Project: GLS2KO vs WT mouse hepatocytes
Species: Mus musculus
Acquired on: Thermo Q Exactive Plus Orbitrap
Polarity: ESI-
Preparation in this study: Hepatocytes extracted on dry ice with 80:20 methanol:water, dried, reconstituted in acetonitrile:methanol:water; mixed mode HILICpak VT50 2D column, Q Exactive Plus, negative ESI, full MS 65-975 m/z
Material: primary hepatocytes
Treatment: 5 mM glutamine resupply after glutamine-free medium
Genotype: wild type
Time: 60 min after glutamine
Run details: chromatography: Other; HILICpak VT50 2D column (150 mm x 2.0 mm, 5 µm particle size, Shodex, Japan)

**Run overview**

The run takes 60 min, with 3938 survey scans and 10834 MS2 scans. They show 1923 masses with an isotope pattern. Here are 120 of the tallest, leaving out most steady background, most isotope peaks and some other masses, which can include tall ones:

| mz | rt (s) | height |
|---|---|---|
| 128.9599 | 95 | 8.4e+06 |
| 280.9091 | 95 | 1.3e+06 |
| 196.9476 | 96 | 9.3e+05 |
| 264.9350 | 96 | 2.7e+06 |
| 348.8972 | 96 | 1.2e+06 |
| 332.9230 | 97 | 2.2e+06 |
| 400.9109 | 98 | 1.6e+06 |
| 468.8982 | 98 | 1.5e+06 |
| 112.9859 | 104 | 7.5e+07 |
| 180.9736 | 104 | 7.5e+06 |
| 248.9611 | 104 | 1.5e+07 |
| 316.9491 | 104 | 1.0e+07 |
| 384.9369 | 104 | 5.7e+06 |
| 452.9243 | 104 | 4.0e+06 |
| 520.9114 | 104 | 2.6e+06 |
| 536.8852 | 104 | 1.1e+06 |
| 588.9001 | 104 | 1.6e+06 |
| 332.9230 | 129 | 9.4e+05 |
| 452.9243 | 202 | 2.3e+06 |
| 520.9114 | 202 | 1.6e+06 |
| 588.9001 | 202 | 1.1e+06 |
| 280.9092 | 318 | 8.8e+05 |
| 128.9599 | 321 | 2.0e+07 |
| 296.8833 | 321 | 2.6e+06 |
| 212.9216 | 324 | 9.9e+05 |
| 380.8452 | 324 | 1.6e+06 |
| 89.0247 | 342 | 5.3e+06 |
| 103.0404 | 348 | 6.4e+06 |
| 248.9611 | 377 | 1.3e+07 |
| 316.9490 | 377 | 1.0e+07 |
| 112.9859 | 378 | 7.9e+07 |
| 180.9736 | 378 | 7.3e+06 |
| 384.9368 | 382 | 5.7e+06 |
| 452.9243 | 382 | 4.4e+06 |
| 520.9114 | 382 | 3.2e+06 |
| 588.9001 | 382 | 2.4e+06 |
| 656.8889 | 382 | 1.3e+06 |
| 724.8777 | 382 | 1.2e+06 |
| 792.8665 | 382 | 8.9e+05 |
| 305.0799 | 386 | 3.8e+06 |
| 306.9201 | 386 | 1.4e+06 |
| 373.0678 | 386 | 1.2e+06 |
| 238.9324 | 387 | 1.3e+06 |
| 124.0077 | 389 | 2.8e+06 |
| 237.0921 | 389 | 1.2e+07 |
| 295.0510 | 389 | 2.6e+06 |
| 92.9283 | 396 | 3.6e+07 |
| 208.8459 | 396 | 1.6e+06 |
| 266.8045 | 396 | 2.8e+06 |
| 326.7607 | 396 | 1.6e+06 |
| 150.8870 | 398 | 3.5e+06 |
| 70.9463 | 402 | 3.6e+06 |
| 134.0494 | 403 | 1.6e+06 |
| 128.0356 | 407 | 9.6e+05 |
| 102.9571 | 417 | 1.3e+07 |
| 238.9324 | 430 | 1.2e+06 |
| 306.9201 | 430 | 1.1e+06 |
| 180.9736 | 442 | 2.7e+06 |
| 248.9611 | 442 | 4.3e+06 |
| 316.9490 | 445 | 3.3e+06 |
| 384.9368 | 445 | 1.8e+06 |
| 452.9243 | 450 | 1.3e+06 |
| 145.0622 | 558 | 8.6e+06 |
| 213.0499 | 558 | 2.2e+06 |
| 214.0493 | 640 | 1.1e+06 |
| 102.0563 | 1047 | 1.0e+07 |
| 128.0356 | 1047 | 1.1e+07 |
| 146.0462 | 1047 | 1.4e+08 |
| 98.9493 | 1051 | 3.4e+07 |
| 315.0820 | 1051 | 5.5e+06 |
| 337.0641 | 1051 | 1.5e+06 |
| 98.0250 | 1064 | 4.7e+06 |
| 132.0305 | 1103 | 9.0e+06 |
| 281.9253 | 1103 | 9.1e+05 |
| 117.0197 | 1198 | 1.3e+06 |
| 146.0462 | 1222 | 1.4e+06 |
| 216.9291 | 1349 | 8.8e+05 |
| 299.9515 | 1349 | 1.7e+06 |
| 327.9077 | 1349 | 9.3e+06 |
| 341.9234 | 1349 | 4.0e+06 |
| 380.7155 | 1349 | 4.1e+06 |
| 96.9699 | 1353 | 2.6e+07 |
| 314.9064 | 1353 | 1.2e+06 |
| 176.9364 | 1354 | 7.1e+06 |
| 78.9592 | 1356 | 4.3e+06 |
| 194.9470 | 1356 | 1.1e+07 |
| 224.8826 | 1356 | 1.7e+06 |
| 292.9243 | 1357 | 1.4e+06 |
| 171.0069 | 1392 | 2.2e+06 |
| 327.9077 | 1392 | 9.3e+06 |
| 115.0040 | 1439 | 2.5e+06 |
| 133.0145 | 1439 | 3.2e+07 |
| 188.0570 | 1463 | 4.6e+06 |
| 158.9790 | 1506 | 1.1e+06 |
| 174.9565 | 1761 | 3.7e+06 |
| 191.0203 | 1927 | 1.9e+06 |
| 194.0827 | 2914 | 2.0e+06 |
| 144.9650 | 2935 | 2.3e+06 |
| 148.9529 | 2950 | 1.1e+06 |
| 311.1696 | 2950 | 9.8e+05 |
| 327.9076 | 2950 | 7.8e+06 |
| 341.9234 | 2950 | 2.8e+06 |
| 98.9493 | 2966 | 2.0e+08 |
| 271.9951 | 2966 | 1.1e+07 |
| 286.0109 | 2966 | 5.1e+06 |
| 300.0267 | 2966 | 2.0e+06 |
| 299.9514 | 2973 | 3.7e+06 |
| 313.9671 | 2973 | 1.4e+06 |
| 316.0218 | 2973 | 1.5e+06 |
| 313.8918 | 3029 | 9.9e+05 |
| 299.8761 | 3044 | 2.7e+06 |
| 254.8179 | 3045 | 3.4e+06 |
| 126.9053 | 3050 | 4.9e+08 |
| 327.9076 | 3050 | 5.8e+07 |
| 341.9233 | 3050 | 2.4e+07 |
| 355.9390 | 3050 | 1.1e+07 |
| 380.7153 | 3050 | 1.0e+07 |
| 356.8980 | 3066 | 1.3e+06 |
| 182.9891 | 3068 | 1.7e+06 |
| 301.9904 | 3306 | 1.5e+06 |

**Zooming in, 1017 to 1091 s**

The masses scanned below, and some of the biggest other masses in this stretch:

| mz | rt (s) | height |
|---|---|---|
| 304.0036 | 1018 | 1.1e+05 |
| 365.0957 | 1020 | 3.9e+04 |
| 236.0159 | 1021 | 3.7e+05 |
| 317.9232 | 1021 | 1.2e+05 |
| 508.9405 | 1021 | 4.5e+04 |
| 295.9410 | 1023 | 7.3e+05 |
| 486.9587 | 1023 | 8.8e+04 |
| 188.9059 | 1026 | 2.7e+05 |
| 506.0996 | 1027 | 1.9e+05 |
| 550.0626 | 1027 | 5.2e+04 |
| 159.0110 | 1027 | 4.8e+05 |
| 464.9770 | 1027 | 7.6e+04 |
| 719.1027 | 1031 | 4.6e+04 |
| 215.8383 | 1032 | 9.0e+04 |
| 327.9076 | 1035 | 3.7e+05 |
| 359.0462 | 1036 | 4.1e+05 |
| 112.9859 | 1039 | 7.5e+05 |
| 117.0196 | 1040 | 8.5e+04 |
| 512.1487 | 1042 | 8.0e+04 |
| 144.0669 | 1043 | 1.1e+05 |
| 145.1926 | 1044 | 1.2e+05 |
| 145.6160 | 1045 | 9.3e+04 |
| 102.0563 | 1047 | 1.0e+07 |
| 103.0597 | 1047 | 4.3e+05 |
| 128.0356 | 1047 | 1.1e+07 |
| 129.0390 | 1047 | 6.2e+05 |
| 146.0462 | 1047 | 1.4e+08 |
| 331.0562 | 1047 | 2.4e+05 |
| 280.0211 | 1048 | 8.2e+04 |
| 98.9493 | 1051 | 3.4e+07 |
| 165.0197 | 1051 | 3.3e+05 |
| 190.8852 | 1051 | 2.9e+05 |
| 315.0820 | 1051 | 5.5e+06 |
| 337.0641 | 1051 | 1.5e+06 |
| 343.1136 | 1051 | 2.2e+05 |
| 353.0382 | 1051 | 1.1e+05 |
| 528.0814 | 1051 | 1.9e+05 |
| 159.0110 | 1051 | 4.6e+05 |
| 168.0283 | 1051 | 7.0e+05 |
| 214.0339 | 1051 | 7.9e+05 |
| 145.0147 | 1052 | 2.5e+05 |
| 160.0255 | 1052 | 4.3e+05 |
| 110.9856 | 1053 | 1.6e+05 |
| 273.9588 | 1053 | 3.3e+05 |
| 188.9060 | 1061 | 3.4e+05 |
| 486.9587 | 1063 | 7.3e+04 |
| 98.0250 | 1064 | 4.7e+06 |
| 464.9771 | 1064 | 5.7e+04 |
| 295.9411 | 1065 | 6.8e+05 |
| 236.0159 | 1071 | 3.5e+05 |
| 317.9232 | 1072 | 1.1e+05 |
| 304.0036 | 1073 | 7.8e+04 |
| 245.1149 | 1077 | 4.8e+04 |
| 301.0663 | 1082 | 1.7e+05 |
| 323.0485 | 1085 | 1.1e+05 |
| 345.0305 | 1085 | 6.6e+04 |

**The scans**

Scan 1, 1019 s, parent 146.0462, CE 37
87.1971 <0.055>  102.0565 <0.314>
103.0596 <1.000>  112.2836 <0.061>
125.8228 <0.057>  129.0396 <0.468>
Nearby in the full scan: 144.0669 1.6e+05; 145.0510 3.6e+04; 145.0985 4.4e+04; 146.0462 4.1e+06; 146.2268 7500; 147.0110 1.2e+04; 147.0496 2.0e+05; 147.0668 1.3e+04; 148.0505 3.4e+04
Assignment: Composition C5H8NO4-; not identified further. Some main peaks are unassigned, so the spectrum may be mixed.

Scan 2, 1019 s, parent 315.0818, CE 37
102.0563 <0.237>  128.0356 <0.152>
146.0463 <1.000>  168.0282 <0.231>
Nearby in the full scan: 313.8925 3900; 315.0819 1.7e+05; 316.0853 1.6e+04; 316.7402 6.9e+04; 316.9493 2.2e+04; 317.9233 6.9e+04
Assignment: Elutes with scan 1, and together they fit one molecule, C5H9NO4, as [M-H]- there and [2M+Na-2H]- here. Without that clue: Unknown.

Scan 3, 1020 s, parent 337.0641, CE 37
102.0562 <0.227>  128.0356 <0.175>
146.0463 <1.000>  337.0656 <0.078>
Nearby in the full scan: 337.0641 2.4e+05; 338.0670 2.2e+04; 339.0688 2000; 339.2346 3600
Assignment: Tentative formulas, best first: C9H13N4O10- 0.22.

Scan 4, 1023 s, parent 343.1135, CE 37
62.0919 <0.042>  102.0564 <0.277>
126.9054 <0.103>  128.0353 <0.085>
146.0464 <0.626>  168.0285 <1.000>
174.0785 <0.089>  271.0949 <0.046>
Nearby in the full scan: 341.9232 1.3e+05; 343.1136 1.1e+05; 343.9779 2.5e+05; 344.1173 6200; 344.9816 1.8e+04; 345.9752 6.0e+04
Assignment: No confident match or formula.

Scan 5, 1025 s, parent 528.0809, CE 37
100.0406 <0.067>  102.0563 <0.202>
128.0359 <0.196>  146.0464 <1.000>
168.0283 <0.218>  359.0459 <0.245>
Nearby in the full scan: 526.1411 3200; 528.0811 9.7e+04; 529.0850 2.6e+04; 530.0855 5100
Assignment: Tentative formulas, best first: C24H18NO13- 0.59. The first would be C24H19NO13 as [M-H]-. If C24H18NO13-: assigned product ions: 146.0464 C5H8NO4-, 128.0359 C5H6NO3-, 102.0563 C4H8NO2-, 100.0406 C4H6NO2-.

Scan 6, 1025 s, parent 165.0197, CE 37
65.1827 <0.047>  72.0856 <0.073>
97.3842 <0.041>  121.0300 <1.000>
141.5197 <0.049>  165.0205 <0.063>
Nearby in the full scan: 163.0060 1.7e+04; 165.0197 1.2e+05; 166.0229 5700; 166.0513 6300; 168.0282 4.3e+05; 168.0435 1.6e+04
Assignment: Likely formula C8H6O4 ([M-H]-, ion C8H5O4-). A better scan would help confirm this.
Peak formulas, by exact mass: m/z 121.0300 C7H5O2- (loss of CO2) | m/z 165.0205 C8H5O4- precursor

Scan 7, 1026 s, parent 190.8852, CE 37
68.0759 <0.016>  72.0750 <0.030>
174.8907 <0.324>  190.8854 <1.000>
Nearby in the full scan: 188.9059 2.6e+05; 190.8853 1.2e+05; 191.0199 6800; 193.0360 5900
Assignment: Likely inorganic or metal-containing ion.

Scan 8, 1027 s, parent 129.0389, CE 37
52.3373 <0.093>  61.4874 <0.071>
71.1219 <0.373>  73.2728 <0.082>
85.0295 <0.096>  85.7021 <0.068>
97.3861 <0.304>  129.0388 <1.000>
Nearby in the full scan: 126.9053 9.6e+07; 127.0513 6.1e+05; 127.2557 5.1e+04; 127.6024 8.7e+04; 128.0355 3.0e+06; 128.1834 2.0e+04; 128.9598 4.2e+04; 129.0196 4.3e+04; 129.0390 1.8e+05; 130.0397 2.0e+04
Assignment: Tentative composition C5H6NO3-. What was isolated is the M+1 isotope of that ion.

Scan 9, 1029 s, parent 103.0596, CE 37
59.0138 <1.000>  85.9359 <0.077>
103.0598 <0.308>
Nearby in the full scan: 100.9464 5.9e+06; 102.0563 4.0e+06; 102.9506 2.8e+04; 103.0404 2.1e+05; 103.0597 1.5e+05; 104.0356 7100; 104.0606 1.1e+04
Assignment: Tentative composition C4H8NO2-. What was isolated is the M+1 isotope of that ion. The spectrum may be mixed.

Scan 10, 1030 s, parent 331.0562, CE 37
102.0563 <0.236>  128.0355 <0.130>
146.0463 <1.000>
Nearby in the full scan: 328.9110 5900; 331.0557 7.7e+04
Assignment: Unassigned.

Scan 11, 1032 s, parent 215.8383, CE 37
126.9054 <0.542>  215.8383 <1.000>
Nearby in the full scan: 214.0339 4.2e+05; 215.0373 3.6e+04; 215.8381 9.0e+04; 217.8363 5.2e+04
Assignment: Likely inorganic or metal-containing ion.

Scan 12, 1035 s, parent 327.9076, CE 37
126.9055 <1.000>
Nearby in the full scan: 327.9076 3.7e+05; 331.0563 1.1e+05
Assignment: Likely inorganic or metal-containing ion.

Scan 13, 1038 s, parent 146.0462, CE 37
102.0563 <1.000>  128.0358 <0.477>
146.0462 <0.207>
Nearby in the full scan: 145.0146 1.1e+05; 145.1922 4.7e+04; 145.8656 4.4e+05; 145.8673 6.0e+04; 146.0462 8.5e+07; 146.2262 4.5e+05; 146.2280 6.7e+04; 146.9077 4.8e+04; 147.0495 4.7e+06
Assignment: Likely formula C5H9NO4 ([M-H]-, ion C5H8NO4-).
Peak formulas, by exact mass: m/z 102.0563 C4H8NO2- (loss of CO2) | m/z 128.0358 C5H6NO3- (loss of H2O) | m/z 146.0462 C5H8NO4- precursor
Chance of each structure for C5H9NO4 [M-H]-: glutamic acid, NC(CCC(=O)O)C(=O)O 21% | threo-beta-Methylaspartic acid, CC(C(=O)O)C(N)C(=O)O 6% | 3-Aminopentanedioic acid, NC(CC(=O)O)CC(=O)O 3% | something else 70%

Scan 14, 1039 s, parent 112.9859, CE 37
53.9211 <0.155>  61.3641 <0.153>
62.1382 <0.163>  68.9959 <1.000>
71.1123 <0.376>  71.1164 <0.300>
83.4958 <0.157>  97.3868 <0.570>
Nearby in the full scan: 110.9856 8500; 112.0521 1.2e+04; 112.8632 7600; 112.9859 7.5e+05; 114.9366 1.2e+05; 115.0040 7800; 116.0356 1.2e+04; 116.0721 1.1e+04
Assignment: Composition C2F3O2-; not identified further. A better scan would help confirm this. Some main peaks are unassigned, so the spectrum may be mixed.

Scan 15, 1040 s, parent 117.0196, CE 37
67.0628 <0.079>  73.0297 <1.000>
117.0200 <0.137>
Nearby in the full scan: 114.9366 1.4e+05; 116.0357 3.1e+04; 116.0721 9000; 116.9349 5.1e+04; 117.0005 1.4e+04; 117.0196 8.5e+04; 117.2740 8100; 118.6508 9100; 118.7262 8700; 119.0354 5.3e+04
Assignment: Composition C4H5O4-; not identified further. A better scan would help confirm this.
Peak formulas, by exact mass: m/z 73.0297 C3H5O2- (loss of CO2) | m/z 117.0200 C4H5O4- precursor

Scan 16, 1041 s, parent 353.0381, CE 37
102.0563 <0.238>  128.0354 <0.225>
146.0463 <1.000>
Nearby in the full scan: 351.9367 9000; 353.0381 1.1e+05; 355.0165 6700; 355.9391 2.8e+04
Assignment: Tentative formulas, best first: C12H9N4O9- 0.32.

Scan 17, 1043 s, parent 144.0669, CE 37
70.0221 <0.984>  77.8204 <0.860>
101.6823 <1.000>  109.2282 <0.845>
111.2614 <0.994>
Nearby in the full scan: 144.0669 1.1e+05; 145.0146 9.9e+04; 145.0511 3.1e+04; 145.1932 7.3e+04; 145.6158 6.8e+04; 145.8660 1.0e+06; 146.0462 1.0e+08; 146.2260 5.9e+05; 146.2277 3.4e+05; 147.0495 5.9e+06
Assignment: Composition C6H10NO3-; not identified further. A better scan would help confirm this. Some main peaks are unassigned, so the spectrum may be mixed.

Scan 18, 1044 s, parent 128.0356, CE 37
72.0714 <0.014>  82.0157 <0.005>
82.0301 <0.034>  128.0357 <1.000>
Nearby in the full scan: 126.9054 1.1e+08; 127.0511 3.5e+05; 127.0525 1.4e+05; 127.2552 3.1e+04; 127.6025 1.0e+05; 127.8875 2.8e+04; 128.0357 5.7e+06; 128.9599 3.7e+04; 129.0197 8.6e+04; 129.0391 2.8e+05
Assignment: Appears at about the same time as scan 13, which has this ion among its fragments, so it may be a piece broken off in the ion source. Without that clue: Composition C5H6NO3-; not identified further.
Peak formulas, by exact mass: m/z 82.0301 C4H4NO- (loss of CH2O2) | m/z 128.0357 C5H6NO3- precursor

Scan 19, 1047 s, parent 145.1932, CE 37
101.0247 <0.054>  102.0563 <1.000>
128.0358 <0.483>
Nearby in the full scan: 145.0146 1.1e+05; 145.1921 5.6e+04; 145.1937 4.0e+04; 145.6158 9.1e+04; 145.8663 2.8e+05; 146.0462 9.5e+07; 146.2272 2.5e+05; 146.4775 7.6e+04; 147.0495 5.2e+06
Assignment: No confident match or formula. The spectrum may be mixed.

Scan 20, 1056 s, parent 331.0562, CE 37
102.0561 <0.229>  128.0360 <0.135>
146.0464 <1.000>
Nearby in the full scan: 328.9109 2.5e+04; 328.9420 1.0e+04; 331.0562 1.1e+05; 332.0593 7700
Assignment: Tentative formulas, best first: C8H16N2O10P- 0.47.

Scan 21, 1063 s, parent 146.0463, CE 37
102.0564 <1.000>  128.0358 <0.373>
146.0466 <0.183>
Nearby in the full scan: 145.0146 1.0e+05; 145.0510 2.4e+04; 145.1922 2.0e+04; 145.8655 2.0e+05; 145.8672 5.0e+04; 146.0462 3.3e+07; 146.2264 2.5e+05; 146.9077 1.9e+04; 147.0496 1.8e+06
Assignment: [M-H]- of C5H9NO4; best candidate, uncertain: glutamic acid, NC(CCC(=O)O)C(=O)O.
Peak formulas, by exact mass: m/z 102.0564 C4H8NO2- (loss of CO2) | m/z 128.0358 C5H6NO3- (loss of H2O) | m/z 146.0466 C5H8NO4- precursor
Chance of each structure for C5H9NO4 [M-H]-: glutamic acid, NC(CCC(=O)O)C(=O)O 51% | something else 49%

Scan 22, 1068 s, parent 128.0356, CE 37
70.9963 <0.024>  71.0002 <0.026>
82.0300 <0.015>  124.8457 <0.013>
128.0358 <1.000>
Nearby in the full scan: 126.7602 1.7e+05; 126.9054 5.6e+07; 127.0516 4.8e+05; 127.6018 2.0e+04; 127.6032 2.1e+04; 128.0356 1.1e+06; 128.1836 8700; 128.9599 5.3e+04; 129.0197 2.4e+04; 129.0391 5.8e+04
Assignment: Appears at about the same time as scan 21, which has this ion among its fragments, so it may be a piece broken off in the ion source. Going by this scan only: Composition C5H6NO3-; not identified further.

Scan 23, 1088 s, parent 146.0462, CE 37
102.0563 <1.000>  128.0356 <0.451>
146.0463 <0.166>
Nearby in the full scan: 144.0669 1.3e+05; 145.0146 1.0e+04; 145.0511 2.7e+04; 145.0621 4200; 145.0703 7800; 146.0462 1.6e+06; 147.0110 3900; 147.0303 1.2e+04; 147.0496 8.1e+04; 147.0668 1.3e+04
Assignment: Likely glutamic acid, NC(CCC(=O)O)C(=O)O (C5H9NO4, [M-H]-). Likely class: Carboxylic acids and derivatives.
Peak formulas, by exact mass: m/z 102.0563 C4H8NO2- (loss of CO2) | m/z 128.0356 C5H6NO3- (loss of H2O) | m/z 146.0463 C5H8NO4- precursor
Chance of each structure for C5H9NO4 [M-H]-: glutamic acid, NC(CCC(=O)O)C(=O)O 90% | something else 10%

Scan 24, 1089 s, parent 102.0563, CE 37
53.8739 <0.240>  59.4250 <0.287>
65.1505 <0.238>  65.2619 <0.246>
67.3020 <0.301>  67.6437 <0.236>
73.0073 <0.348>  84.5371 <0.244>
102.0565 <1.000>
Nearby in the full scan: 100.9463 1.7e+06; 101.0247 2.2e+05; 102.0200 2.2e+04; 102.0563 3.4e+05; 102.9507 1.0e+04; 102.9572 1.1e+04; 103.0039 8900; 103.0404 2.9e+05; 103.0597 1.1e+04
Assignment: Comes out with scan 23, which has this ion among its fragments, so it may be a piece broken off in the ion source. Without that clue: Composition C4H8NO2-; not identified further. May be an in-source fragment. Some main peaks are unassigned, so the spectrum may be mixed.

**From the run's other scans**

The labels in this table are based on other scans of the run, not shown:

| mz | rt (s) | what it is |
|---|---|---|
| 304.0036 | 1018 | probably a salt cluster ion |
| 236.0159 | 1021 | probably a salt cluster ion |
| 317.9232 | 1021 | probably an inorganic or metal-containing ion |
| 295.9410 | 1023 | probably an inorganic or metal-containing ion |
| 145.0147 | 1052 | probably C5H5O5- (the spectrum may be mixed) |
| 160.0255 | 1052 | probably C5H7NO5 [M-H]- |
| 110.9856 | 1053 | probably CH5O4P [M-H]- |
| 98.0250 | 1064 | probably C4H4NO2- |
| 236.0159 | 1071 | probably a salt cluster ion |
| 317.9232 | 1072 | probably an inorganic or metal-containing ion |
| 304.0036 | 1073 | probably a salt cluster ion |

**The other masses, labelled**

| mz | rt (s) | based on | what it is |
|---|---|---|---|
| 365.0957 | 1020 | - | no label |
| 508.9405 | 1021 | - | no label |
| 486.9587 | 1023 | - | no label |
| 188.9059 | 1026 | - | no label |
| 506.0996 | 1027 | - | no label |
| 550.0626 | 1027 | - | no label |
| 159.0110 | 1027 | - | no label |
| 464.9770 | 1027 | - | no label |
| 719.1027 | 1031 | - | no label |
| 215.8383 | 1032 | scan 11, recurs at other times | probably an inorganic or metal-containing ion (perhaps background, or a peak's tail) |
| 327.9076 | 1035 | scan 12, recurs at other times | probably an inorganic or metal-containing ion (perhaps background, or a peak's tail) |
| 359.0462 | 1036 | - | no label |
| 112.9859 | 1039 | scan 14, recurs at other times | probably C2F3O2- (the spectrum may be mixed) (perhaps background, or a peak's tail) |
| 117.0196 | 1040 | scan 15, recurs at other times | probably C4H5O4- (perhaps background, or a peak's tail) |
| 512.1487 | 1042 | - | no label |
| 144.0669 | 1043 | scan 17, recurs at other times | probably C6H10NO3- (the spectrum may be mixed) (perhaps background, or a peak's tail) |
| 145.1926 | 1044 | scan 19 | no label |
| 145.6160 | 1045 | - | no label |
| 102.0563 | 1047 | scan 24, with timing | C4H8NO2-, probably an in-source fragment of the molecule that gives 146.0462 (likely glutamic acid) |
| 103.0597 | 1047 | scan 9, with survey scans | probably an isotope peak of 102.0563 |
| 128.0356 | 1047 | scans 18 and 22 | C5H6NO3- |
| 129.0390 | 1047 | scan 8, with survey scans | probably an isotope peak of 128.0356 |
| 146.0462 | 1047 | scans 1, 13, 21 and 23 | likely glutamic acid, C5H9NO4 [M-H]- |
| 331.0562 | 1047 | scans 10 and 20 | no label |
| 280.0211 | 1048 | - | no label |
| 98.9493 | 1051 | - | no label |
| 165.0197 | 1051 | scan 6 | probably C8H6O4 [M-H]- |
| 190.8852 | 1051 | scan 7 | probably an inorganic or metal-containing ion |
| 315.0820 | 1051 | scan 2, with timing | probably [2M+Na-2H]- of the molecule that gives 146.0462 (likely glutamic acid) |
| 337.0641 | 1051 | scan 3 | no label |
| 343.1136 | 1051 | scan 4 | no label |
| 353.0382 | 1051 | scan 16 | no label |
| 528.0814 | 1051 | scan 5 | no label |
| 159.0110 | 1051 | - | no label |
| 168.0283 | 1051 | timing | probably [M+Na-2H]- of the molecule that gives 146.0462 (likely glutamic acid) |
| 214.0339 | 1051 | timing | probably [M-H+HCOONa]- of the molecule that gives 146.0462 (likely glutamic acid) |
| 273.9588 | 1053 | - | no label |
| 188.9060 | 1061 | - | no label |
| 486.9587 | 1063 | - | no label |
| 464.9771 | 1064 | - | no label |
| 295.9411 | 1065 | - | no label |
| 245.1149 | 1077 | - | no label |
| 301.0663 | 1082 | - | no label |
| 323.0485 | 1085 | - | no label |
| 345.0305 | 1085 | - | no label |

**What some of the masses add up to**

- At 1047 s, 5 masses probably come from one molecule, likely glutamic acid (C5H9NO4): 146.0462 [M-H]-, 168.0283 [M+Na-2H]-, 214.0339 [M-H+HCOONa]-, 315.0820 [2M+Na-2H]- and 102.0563 fragment.